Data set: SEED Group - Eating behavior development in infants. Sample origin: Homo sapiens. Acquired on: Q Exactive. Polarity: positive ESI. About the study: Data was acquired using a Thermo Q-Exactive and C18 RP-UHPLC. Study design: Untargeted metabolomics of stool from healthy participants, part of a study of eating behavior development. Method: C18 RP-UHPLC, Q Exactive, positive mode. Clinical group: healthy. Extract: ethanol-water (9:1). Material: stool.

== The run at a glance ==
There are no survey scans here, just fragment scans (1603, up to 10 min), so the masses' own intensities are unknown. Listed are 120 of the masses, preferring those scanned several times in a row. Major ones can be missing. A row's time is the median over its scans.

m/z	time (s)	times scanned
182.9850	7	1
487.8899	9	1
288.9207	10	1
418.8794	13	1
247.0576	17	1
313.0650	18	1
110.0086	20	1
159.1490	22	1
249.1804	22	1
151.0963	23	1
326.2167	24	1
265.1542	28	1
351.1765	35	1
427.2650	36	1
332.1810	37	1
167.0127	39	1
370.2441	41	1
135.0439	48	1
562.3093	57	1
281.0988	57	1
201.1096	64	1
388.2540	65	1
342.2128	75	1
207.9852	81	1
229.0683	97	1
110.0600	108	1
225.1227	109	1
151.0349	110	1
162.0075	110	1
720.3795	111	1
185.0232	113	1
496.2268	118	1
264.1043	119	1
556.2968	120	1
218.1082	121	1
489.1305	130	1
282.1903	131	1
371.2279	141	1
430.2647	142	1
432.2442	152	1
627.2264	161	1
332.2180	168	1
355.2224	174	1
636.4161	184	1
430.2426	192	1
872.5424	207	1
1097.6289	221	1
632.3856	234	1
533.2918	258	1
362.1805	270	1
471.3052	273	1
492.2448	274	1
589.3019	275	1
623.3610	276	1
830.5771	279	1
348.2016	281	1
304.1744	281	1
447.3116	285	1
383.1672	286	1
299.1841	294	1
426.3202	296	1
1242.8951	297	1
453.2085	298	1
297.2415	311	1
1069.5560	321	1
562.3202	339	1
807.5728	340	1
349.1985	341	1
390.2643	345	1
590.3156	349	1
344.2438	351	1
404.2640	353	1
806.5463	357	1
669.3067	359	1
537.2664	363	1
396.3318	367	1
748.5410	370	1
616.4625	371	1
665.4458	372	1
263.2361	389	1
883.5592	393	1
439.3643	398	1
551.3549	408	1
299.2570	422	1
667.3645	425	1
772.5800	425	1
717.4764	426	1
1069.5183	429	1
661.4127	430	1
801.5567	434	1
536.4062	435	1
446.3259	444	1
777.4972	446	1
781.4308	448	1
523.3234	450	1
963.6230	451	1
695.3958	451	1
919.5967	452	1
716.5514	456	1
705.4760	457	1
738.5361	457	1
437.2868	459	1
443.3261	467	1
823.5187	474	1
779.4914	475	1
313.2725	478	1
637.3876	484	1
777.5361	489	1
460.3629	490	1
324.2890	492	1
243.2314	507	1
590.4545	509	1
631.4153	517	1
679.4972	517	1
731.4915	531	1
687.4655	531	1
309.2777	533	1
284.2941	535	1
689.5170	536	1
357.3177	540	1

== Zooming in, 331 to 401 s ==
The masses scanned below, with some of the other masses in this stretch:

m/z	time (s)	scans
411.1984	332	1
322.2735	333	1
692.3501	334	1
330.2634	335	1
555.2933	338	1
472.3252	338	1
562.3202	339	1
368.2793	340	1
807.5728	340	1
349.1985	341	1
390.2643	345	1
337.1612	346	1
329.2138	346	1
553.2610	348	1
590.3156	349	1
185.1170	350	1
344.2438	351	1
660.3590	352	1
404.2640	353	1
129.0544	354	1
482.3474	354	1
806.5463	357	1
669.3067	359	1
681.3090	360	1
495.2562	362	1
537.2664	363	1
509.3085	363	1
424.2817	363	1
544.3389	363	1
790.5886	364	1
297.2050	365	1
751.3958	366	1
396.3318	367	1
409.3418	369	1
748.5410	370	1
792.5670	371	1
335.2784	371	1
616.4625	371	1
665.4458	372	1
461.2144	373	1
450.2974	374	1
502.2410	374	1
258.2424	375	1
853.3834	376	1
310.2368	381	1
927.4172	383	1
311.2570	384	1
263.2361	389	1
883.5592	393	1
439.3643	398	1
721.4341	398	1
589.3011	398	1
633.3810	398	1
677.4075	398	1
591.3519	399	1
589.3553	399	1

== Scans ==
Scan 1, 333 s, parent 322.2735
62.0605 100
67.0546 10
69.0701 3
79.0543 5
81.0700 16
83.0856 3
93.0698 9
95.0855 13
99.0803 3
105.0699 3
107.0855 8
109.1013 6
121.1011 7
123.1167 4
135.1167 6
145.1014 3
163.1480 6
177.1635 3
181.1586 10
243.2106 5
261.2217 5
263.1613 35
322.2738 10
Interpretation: NAE 18:3, C20H35NO2, [M+H]+; N-acylethanolamine by its class-specific fragments.
Peak formulas, by exact mass:
- m/z 62.0605 C2H8NO+
- m/z 67.0546 C5H7+
- m/z 79.0543 C6H7+
- m/z 81.0700 C6H9+
- m/z 93.0698 C7H9+
- m/z 95.0855 C7H11+
- m/z 107.0855 C8H11+
- m/z 109.1013 C8H13+
- m/z 121.1011 C9H13+
- m/z 123.1167 C9H15+
- m/z 135.1167 C10H15+
- m/z 163.1480 C12H19+
- m/z 181.1586 C12H21O+
- m/z 243.2106 C18H27+
- m/z 261.2217 C18H29O+
- m/z 322.2738 precursor

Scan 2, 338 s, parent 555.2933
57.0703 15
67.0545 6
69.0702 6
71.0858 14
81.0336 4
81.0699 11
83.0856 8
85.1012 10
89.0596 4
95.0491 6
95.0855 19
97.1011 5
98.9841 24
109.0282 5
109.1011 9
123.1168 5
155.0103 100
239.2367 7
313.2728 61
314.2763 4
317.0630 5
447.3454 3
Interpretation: Likely the lipid LPI 16:0 (C25H49O12P, [M+H-H2O]+).
Peak formulas, by exact mass:
- m/z 57.0703 C4H9+
- m/z 67.0545 C5H7+
- m/z 69.0702 C5H9+
- m/z 71.0858 C5H11+
- m/z 81.0336 C5H5O+
- m/z 81.0699 C6H9+
- m/z 83.0856 C6H11+
- m/z 85.1012 C6H13+
- m/z 95.0491 C6H7O+
- m/z 95.0855 C7H11+
- m/z 97.1011 C7H13+
- m/z 98.9841 H4O4P+
- m/z 109.0282 C6H5O2+
- m/z 109.1011 C8H13+
- m/z 123.1168 C9H15+
- m/z 155.0103 C3H8O5P+
- m/z 239.2367 C16H31O+
- m/z 313.2728 C19H37O3+
- m/z 317.0630 C9H18O10P+

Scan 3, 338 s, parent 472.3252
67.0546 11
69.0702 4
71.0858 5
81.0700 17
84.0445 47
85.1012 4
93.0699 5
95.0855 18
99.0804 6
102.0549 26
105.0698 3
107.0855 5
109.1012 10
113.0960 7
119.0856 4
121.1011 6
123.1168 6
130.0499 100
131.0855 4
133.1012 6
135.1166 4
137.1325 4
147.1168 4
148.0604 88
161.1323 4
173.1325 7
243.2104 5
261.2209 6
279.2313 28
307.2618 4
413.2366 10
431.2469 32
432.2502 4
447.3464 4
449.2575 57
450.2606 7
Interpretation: Tentatively 2-(19-carboxynonadecanoylamino)pentanedioic acid, O=C(O)CCCCCCCCCCCCCCCCCCC(=O)NC(CCC(=O)O)C(=O)O or a related isomer (C25H45NO7, [M+H]+). Likely class: Carboxylic acids and derivatives.
Structure candidates for C25H45NO7 [M+H]+, most likely first:
- 2-(19-carboxynonadecanoylamino)pentanedioic acid, O=C(O)CCCCCCCCCCCCCCCCCCC(=O)NC(CCC(=O)O)C(=O)O: 0.40
- CCOC(=O)CCCCCCCCCCCCCCCCC(=O)NC(CCC(=O)O)C(=O)O (in silico): 0.04
- CC(C)(C)OC(=O)CCCCCCCCCCCCCCC(=O)NC(CCC(=O)O)C(=O)O: 0.03
- none of these: 0.53
Peak formulas, by exact mass:
- m/z 67.0546 C5H7+
- m/z 71.0858 C5H11+
- m/z 81.0700 C6H9+
- m/z 84.0445 C4H6NO+
- m/z 93.0699 C7H9+
- m/z 95.0855 C7H11+
- m/z 99.0804 C6H11O+
- m/z 102.0549 C4H8NO2+
- m/z 107.0855 C8H11+
- m/z 109.1012 C8H13+
- m/z 113.0960 C7H13O+
- m/z 119.0856 C9H11+
- m/z 121.1011 C9H13+
- m/z 123.1168 C9H15+
- m/z 130.0499 C5H8NO3+
- m/z 131.0855 C10H11+
- m/z 135.1166 C10H15+
- m/z 137.1325 C10H17+
- m/z 147.1168 C11H15+
- m/z 148.0604 C5H10NO4+
- m/z 161.1323 C12H17+
- m/z 173.1325 C13H17+
- m/z 243.2104 C18H27+
- m/z 261.2209 C18H29O+
- m/z 279.2313 C18H31O2+
- m/z 307.2618 C20H35O2+

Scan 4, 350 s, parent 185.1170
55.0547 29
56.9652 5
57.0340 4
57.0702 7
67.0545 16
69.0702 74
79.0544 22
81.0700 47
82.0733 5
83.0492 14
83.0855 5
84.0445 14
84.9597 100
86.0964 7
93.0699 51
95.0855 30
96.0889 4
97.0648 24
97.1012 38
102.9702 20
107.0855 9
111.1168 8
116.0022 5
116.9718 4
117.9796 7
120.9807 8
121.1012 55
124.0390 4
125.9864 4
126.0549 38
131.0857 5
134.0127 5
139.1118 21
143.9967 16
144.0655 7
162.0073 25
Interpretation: C10H17O3+; most likely C10H16O3 as [M+H]+. No structure assigned.
Structure candidates, most likely first:
- Sebacic acid, O=C(O)CCCCCCCCC(=O)O as [M+H-H2O]+: 0.07
- oxacycloundecane-2,3-dione, O=C1CCCCCCCCOC1=O as [M+H]+: 0.07
- 9-methyloxecane-2,8-dione, CC1COC(=O)CCCCCC1=O as [M+H]+: 0.05
- oxacycloundecane-2,11-dione, O=C1CCCCCCCCC(=O)O1 as [M+H]+: 0.04
- 3-pentyloxane-2,6-dione, CCCCCC1CCC(=O)OC1=O as [M+H]+: 0.03
- none of these: 0.74
Peak formulas, by exact mass:
- m/z 55.0547 C4H7+
- m/z 57.0702 C4H9+
- m/z 67.0545 C5H7+
- m/z 69.0702 C5H9+
- m/z 79.0544 C6H7+
- m/z 81.0700 C6H9+
- m/z 83.0492 C5H7O+
- m/z 83.0855 C6H11+
- m/z 93.0699 C7H9+
- m/z 95.0855 C7H11+
- m/z 97.0648 C6H9O+
- m/z 97.1012 C7H13+
- m/z 107.0855 C8H11+
- m/z 111.1168 C8H15+
- m/z 121.1012 C9H13+
- m/z 131.0857 C10H11+
- m/z 139.1118 C9H15O+

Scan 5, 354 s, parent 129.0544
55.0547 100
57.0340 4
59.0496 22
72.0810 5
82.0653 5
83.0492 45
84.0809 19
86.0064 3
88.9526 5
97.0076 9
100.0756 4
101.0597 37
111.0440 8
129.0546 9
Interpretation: Level 4: C6H9O3+.
Peak formulas, by exact mass:
- m/z 55.0547 C4H7+
- m/z 59.0496 C3H7O+
- m/z 83.0492 C5H7O+
- m/z 101.0597 C5H9O2+
- m/z 111.0440 C6H7O2+
- m/z 129.0546 precursor

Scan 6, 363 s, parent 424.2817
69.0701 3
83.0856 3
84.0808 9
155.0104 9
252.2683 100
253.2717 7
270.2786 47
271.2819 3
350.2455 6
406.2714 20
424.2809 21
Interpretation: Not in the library, but it fragments like LPE O-16:1 offset by -14.0157 = -CH2. Likely C20H42NO6P, observed as [M+H]+. Probably one CH2 fewer (demethylated form or lower homolog); the site is not known.
Peak formulas, by exact mass:
- m/z 69.0701 C5H9+
- m/z 83.0856 C6H11+
- m/z 84.0808 C5H10N+
- m/z 155.0104 C3H8O5P+
- m/z 252.2683 C17H34N+
- m/z 270.2786 C17H36NO+
- m/z 350.2455 C17H37NO4P+
- m/z 406.2714 C20H41NO5P+
- m/z 424.2809 precursor

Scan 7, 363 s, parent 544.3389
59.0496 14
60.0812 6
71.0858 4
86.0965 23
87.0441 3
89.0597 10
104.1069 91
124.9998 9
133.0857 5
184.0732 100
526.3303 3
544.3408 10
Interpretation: [M+H]+ of LPC 20:4, C28H50NO7P (rule-based lipid annotation).
Peak formulas, by exact mass:
- m/z 59.0496 C3H7O+
- m/z 60.0812 C3H10N+
- m/z 86.0965 C5H12N+
- m/z 104.1069 C5H14NO+
- m/z 124.9998 C2H6O4P+
- m/z 184.0732 C5H15NO4P+
- m/z 544.3408 precursor

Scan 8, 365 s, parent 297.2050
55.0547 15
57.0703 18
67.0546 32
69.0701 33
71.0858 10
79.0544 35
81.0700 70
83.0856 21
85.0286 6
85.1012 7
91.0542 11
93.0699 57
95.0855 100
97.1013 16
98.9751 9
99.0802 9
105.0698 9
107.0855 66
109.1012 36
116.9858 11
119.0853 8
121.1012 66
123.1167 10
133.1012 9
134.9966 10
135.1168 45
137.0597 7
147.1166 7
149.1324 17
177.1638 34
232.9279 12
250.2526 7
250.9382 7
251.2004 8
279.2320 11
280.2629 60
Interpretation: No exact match. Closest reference: FA 20:3;O2 ([M+H]+ 339.2530), shifted by -42.0470 (-C3H6). Formula C17H28O4, [M+H]+. The scaffold is a hypothesis.
Peak formulas, by exact mass:
- m/z 55.0547 C4H7+
- m/z 57.0703 C4H9+
- m/z 67.0546 C5H7+
- m/z 69.0701 C5H9+
- m/z 71.0858 C5H11+
- m/z 79.0544 C6H7+
- m/z 81.0700 C6H9+
- m/z 83.0856 C6H11+
- m/z 85.0286 C4H5O2+
- m/z 85.1012 C6H13+
- m/z 91.0542 C7H7+
- m/z 93.0699 C7H9+
- m/z 95.0855 C7H11+
- m/z 97.1013 C7H13+
- m/z 105.0698 C8H9+
- m/z 107.0855 C8H11+
- m/z 109.1012 C8H13+
- m/z 119.0853 C9H11+
- m/z 121.1012 C9H13+
- m/z 123.1167 C9H15+
- m/z 135.1168 C10H15+
- m/z 137.0597 C8H9O2+
- m/z 147.1166 C11H15+
- m/z 149.1324 C11H17+
- m/z 177.1638 C13H21+

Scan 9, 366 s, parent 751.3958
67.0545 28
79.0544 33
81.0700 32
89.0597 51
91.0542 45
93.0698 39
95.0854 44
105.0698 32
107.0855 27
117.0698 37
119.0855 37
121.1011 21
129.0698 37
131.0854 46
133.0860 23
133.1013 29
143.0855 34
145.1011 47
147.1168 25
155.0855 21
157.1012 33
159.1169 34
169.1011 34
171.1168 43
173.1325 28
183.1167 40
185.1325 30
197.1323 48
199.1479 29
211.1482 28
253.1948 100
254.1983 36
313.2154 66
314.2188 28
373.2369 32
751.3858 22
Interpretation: Level 4: C33H58N4O15 | [M+H]+.
Peak formulas, by exact mass:
- m/z 67.0545 C5H7+
- m/z 79.0544 C6H7+
- m/z 81.0700 C6H9+
- m/z 89.0597 C4H9O2+
- m/z 91.0542 C7H7+
- m/z 93.0698 C7H9+
- m/z 95.0854 C7H11+
- m/z 105.0698 C8H9+
- m/z 107.0855 C8H11+
- m/z 117.0698 C9H9+
- m/z 119.0855 C9H11+
- m/z 121.1011 C9H13+
- m/z 129.0698 C10H9+
- m/z 131.0854 C10H11+
- m/z 143.0855 C11H11+
- m/z 145.1011 C11H13+
- m/z 147.1168 C11H15+
- m/z 155.0855 C12H11+
- m/z 157.1012 C12H13+
- m/z 159.1169 C12H15+
- m/z 169.1011 C13H13+
- m/z 171.1168 C13H15+
- m/z 173.1325 C13H17+
- m/z 183.1167 C14H15+
- m/z 185.1325 C14H17+
- m/z 197.1323 C15H17+
- m/z 199.1479 C15H19+
- m/z 211.1482 C16H19+
- m/z 253.1948 C19H25+
- m/z 313.2154 C21H29O2+

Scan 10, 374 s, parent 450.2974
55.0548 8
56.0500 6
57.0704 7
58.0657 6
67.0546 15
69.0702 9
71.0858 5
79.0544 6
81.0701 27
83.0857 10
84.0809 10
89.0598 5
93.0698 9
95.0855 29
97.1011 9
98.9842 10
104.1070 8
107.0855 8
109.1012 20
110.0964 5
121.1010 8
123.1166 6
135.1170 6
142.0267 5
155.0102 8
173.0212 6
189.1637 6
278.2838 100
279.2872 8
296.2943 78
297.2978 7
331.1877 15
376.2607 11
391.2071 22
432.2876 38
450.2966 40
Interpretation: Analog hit: LPE O-18:2 | [M+H]+ | delta -14.0157 | -CH2. Formula C22H44NO6P, [M+H]+. The link is tentative.
Peak formulas, by exact mass:
- m/z 56.0500 C3H6N+
- m/z 57.0704 C4H9+
- m/z 67.0546 C5H7+
- m/z 69.0702 C5H9+
- m/z 71.0858 C5H11+
- m/z 79.0544 C6H7+
- m/z 81.0701 C6H9+
- m/z 83.0857 C6H11+
- m/z 84.0809 C5H10N+
- m/z 93.0698 C7H9+
- m/z 95.0855 C7H11+
- m/z 97.1011 C7H13+
- m/z 98.9842 H4O4P+
- m/z 107.0855 C8H11+
- m/z 109.1012 C8H13+
- m/z 110.0964 C7H12N+
- m/z 121.1010 C9H13+
- m/z 123.1166 C9H15+
- m/z 135.1170 C10H15+
- m/z 142.0267 C2H9NO4P+
- m/z 155.0102 C3H8O5P+
- m/z 278.2838 C19H36N+
- m/z 296.2943 C19H38NO+
- m/z 376.2607 C19H39NO4P+
- m/z 450.2966 precursor

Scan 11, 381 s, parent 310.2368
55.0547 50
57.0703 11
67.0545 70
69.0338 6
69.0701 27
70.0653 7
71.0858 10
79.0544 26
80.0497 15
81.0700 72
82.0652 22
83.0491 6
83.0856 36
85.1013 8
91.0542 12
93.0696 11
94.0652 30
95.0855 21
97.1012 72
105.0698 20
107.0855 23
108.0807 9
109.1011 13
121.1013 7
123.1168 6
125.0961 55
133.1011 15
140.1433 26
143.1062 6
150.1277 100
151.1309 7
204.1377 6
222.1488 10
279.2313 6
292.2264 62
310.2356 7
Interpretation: Ion formula C18H32NO3+; adduct and structure open.
Peak formulas, by exact mass:
- m/z 55.0547 C4H7+
- m/z 57.0703 C4H9+
- m/z 67.0545 C5H7+
- m/z 69.0338 C4H5O+
- m/z 69.0701 C5H9+
- m/z 70.0653 C4H8N+
- m/z 71.0858 C5H11+
- m/z 79.0544 C6H7+
- m/z 80.0497 C5H6N+
- m/z 81.0700 C6H9+
- m/z 82.0652 C5H8N+
- m/z 83.0491 C5H7O+
- m/z 83.0856 C6H11+
- m/z 85.1013 C6H13+
- m/z 91.0542 C7H7+
- m/z 93.0696 C7H9+
- m/z 94.0652 C6H8N+
- m/z 95.0855 C7H11+
- m/z 97.1012 C7H13+
- m/z 105.0698 C8H9+
- m/z 107.0855 C8H11+
- m/z 108.0807 C7H10N+
- m/z 109.1011 C8H13+
- m/z 121.1013 C9H13+
- m/z 123.1168 C9H15+
- m/z 125.0961 C8H13O+
- m/z 140.1433 C9H18N+
- m/z 143.1062 C8H15O2+
- m/z 150.1277 C10H16N+
- m/z 222.1488 C13H20NO2+
- m/z 292.2264 C18H30NO2+
- m/z 310.2356 precursor

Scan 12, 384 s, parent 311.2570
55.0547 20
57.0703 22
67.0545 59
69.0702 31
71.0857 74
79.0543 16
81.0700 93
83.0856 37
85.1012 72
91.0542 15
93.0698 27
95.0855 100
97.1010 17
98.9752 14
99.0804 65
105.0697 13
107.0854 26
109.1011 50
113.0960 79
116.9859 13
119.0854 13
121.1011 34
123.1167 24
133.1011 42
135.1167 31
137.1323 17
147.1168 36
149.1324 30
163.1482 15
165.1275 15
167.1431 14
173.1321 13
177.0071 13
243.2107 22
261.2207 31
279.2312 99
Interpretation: A weak lead: FA 18:2;O methyl ester, C19H34O3, [M+H]+.
Peak formulas, by exact mass:
- m/z 55.0547 C4H7+
- m/z 57.0703 C4H9+
- m/z 67.0545 C5H7+
- m/z 69.0702 C5H9+
- m/z 71.0857 C5H11+
- m/z 79.0543 C6H7+
- m/z 81.0700 C6H9+
- m/z 83.0856 C6H11+
- m/z 85.1012 C6H13+
- m/z 91.0542 C7H7+
- m/z 93.0698 C7H9+
- m/z 95.0855 C7H11+
- m/z 97.1010 C7H13+
- m/z 99.0804 C6H11O+
- m/z 105.0697 C8H9+
- m/z 107.0854 C8H11+
- m/z 109.1011 C8H13+
- m/z 113.0960 C7H13O+
- m/z 119.0854 C9H11+
- m/z 121.1011 C9H13+
- m/z 123.1167 C9H15+
- m/z 135.1167 C10H15+
- m/z 137.1323 C10H17+
- m/z 147.1168 C11H15+
- m/z 149.1324 C11H17+
- m/z 163.1482 C12H19+
- m/z 165.1275 C11H17O+
- m/z 167.1431 C11H19O+
- m/z 243.2107 C18H27+
- m/z 261.2207 C18H29O+
- m/z 279.2312 C18H31O2+

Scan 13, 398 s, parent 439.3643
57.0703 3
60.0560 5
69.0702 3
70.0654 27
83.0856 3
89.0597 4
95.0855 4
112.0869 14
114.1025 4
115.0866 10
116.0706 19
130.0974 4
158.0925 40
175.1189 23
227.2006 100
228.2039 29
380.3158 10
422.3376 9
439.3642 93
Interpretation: Likely the lipid FA 18:1 amide of arginine (C24H46N4O3, [M+H]+).
Peak formulas, by exact mass:
- m/z 70.0654 C4H8N+
- m/z 95.0855 C7H11+
- m/z 112.0869 C5H10N3+
- m/z 115.0866 C5H11N2O+
- m/z 116.0706 C5H10NO2+
- m/z 158.0925 C6H12N3O2+
- m/z 175.1189 C6H15N4O2+
- m/z 227.2006 C14H27O2+
- m/z 380.3158 C23H42NO3+
- m/z 422.3376 C24H44N3O3+
- m/z 439.3642 precursor

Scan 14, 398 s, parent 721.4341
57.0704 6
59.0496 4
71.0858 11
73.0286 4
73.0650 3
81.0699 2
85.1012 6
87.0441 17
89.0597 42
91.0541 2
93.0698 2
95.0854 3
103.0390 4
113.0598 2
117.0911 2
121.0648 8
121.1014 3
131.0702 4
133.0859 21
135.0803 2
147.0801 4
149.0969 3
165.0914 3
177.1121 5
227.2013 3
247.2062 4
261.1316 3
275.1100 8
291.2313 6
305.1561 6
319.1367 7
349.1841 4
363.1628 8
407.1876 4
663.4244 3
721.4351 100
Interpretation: [M+Na]+ of C34H66O14; probably CCCCCCCCCCCC(=O)OCCOCCOCCOCCOCCOCCOCCOCCOCCOCCOCC(=O)O or a near isomer.
Peak formulas, by exact mass:
- m/z 57.0704 C4H9+
- m/z 59.0496 C3H7O+
- m/z 71.0858 C5H11+
- m/z 73.0286 C3H5O2+
- m/z 73.0650 C4H9O+
- m/z 81.0699 C6H9+
- m/z 85.1012 C6H13+
- m/z 87.0441 C4H7O2+
- m/z 89.0597 C4H9O2+
- m/z 91.0541 C7H7+
- m/z 93.0698 C7H9+
- m/z 95.0854 C7H11+
- m/z 103.0390 C4H7O3+
- m/z 113.0598 C6H9O2+
- m/z 117.0911 C6H13O2+
- m/z 121.0648 C8H9O+
- m/z 121.1014 C9H13+
- m/z 131.0702 C6H11O3+
- m/z 135.0803 C9H11O+
- m/z 147.0801 C10H11O+
- m/z 149.0969 C10H13O+
- m/z 165.0914 C10H13O2+
- m/z 177.1121 C8H17O4+
- m/z 227.2013 C14H27O2+
- m/z 247.2062 C17H27O+
- m/z 275.1100 C10H20NaO7+
- m/z 291.2313 C19H31O2+
- m/z 305.1561 C12H26NaO7+
- m/z 407.1876 C16H32NaO10+
- m/z 721.4351 precursor

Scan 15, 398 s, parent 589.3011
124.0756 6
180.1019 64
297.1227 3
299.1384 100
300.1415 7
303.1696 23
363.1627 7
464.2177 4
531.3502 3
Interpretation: Tentatively C=CC1=C(C)C(Cc2[nH]c(Cc3[nH]c(C=C4NC(=O)C(C)=C4CC)c(C)c3CCC(=O)O)c(CCC(=O)O)c2C)NC1=O or a related isomer (C33H40N4O6, [M+H]+). Likely class: Tetrapyrroles and derivatives.
Peak formulas, by exact mass:
- m/z 124.0756 C7H10NO+
- m/z 180.1019 C10H14NO2+
- m/z 299.1384 C17H19N2O3+
- m/z 303.1696 C17H23N2O3+
- m/z 464.2177 C26H30N3O5+

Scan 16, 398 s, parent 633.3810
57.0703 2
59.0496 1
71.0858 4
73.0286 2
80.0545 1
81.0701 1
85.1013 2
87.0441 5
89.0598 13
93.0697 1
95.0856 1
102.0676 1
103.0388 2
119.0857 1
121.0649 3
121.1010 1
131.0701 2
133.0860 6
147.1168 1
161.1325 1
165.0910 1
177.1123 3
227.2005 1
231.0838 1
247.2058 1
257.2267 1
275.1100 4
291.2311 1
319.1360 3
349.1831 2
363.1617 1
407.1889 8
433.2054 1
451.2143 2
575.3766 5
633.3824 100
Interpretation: Tentatively CCCCCCCCCCCC(=O)OCCOCCOCCOCCOCCOCCOCCOCCOCC(=O)O or a related isomer (C30H58O12, [M+Na]+). Another ion of the same compound would help confirm this.
Peak formulas, by exact mass:
- m/z 57.0703 C4H9+
- m/z 59.0496 C3H7O+
- m/z 71.0858 C5H11+
- m/z 73.0286 C3H5O2+
- m/z 81.0701 C6H9+
- m/z 85.1013 C6H13+
- m/z 87.0441 C4H7O2+
- m/z 89.0598 C4H9O2+
- m/z 93.0697 C7H9+
- m/z 95.0856 C7H11+
- m/z 103.0388 C4H7O3+
- m/z 119.0857 C9H11+
- m/z 121.0649 C8H9O+
- m/z 121.1010 C9H13+
- m/z 131.0701 C6H11O3+
- m/z 147.1168 C11H15+
- m/z 161.1325 C12H17+
- m/z 165.0910 C10H13O2+
- m/z 177.1123 C8H17O4+
- m/z 227.2005 C14H27O2+
- m/z 231.0838 C8H16NaO6+
- m/z 247.2058 C17H27O+
- m/z 257.2267 C19H29+
- m/z 275.1100 C10H20NaO7+
- m/z 319.1360 C12H24NaO8+
- m/z 349.1831 C14H30NaO8+
- m/z 363.1617 C14H28NaO9+
- m/z 433.2054 C18H34NaO10+
- m/z 451.2143 C18H36NaO11+
- m/z 633.3824 precursor

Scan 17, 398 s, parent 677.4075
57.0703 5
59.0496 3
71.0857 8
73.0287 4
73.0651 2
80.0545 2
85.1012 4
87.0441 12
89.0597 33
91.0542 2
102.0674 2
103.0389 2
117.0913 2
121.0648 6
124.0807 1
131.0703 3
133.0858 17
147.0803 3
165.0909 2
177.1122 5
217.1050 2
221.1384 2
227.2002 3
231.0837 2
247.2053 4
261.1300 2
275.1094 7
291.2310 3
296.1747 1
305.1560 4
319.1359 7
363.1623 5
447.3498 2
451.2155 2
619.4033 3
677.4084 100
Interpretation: Tentatively CCCCCCCCCCCC(=O)OCCOCCOCCOCCOCCOCCOCCOCCOCCOCC(=O)O or a related isomer (C32H62O13, [M+Na]+).
Peak formulas, by exact mass:
- m/z 57.0703 C4H9+
- m/z 59.0496 C3H7O+
- m/z 71.0857 C5H11+
- m/z 73.0287 C3H5O2+
- m/z 73.0651 C4H9O+
- m/z 85.1012 C6H13+
- m/z 87.0441 C4H7O2+
- m/z 89.0597 C4H9O2+
- m/z 91.0542 C7H7+
- m/z 103.0389 C4H7O3+
- m/z 117.0913 C6H13O2+
- m/z 121.0648 C8H9O+
- m/z 131.0703 C6H11O3+
- m/z 147.0803 C10H11O+
- m/z 165.0909 C10H13O2+
- m/z 177.1122 C8H17O4+
- m/z 217.1050 C8H18NaO5+
- m/z 221.1384 C10H21O5+
- m/z 227.2002 C14H27O2+
- m/z 231.0837 C8H16NaO6+
- m/z 247.2053 C17H27O+
- m/z 261.1300 C10H22NaO6+
- m/z 275.1094 C10H20NaO7+
- m/z 305.1560 C12H26NaO7+
- m/z 319.1359 C12H24NaO8+
- m/z 363.1623 C14H28NaO9+
- m/z 677.4084 precursor

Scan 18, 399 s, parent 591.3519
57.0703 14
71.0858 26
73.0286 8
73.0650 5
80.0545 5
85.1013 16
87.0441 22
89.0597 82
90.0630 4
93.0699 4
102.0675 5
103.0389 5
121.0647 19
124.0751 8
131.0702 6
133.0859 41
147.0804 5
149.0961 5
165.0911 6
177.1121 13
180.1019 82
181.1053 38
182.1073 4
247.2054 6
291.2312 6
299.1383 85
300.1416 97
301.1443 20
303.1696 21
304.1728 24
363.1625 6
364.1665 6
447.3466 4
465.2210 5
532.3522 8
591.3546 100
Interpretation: Best ion formula, uncertain: C28H54NaO11+. The selected precursor is its M+2 isotope peak.

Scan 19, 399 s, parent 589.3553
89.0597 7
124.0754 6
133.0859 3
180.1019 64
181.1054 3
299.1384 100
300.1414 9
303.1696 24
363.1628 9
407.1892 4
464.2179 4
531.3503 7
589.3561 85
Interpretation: Best ion formula, uncertain: C28H54NaO11+.

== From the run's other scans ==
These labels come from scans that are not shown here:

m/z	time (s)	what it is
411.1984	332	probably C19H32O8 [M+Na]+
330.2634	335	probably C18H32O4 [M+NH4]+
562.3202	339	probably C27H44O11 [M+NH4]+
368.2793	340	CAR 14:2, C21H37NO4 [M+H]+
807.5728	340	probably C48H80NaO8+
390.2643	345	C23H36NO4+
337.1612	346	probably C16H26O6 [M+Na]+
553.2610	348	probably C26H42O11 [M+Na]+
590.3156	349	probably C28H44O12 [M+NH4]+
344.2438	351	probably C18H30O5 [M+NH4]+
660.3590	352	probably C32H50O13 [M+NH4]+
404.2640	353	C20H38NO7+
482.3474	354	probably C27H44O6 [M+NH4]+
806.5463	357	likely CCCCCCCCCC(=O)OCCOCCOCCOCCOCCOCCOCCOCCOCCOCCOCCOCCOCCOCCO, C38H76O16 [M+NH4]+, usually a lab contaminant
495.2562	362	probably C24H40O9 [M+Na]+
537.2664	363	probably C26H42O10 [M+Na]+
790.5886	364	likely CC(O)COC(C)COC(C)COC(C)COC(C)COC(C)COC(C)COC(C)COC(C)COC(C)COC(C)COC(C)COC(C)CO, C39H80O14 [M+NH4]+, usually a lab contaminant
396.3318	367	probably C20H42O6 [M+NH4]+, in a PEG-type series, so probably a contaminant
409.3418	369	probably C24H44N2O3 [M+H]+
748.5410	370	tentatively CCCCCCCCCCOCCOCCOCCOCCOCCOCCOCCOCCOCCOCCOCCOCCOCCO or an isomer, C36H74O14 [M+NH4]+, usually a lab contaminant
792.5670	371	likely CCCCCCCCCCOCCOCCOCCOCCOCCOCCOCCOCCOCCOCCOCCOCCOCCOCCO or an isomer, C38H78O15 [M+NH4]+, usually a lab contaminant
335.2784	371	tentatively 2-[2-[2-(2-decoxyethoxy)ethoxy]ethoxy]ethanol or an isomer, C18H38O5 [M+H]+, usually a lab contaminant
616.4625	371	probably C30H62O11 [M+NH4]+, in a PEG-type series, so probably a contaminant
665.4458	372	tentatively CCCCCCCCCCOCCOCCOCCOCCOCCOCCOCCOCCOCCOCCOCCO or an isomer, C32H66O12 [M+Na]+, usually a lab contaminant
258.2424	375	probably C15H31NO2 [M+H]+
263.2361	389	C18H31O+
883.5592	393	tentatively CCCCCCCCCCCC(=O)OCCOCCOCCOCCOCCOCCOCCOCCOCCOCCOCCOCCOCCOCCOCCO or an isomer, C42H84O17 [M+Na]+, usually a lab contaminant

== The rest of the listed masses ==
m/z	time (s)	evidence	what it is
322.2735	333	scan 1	NAE 18:3, C20H35NO2 [M+H]+
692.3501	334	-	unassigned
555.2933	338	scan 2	likely LPI 16:0, C25H49O12P [M+H-H2O]+
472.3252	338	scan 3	tentatively 2-(19-carboxynonadecanoylamino)pentanedioic acid or an isomer, C25H45NO7 [M+H]+
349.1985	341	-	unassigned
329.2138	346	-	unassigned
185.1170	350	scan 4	probably C10H16O3 [M+H]+
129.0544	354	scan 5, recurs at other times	C6H9O3+ (perhaps background, or a peak's tail)
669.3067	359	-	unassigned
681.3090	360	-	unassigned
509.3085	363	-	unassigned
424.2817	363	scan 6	probably C20H42NO6P [M+H]+
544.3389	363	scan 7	LPC 20:4, C28H50NO7P [M+H]+
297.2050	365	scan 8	probably C17H28O4 [M+H]+
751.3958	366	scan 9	probably C33H58N4O15 [M+H]+
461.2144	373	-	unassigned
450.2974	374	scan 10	probably C22H44NO6P [M+H]+
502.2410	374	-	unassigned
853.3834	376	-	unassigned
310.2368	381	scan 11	C18H32NO3+
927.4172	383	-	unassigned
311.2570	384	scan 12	tentatively FA 18:2;O methyl ester, C19H34O3 [M+H]+
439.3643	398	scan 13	likely FA 18:1 amide of arginine, C24H46N4O3 [M+H]+
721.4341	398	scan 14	likely CCCCCCCCCCCC(=O)OCCOCCOCCOCCOCCOCCOCCOCCOCCOCCOCC(=O)O or an isomer, C34H66O14 [M+Na]+, usually a lab contaminant
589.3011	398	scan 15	tentatively C=CC1=C(C)C(Cc2[nH]c(Cc3[nH]c(C=C4NC(=O)C(C)=C4CC)c(C)c3CCC(=O)O)c(CCC(=O)O)c2C)NC1=O or an isomer, C33H40N4O6 [M+H]+
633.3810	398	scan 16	tentatively CCCCCCCCCCCC(=O)OCCOCCOCCOCCOCCOCCOCCOCCOCC(=O)O or an isomer, C30H58O12 [M+Na]+, usually a lab contaminant
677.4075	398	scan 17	tentatively CCCCCCCCCCCC(=O)OCCOCCOCCOCCOCCOCCOCCOCCOCCOCC(=O)O or an isomer, C32H62O13 [M+Na]+, usually a lab contaminant
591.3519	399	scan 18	perhaps an isotope peak of C28H54NaO11+
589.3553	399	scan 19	tentatively C28H54NaO11+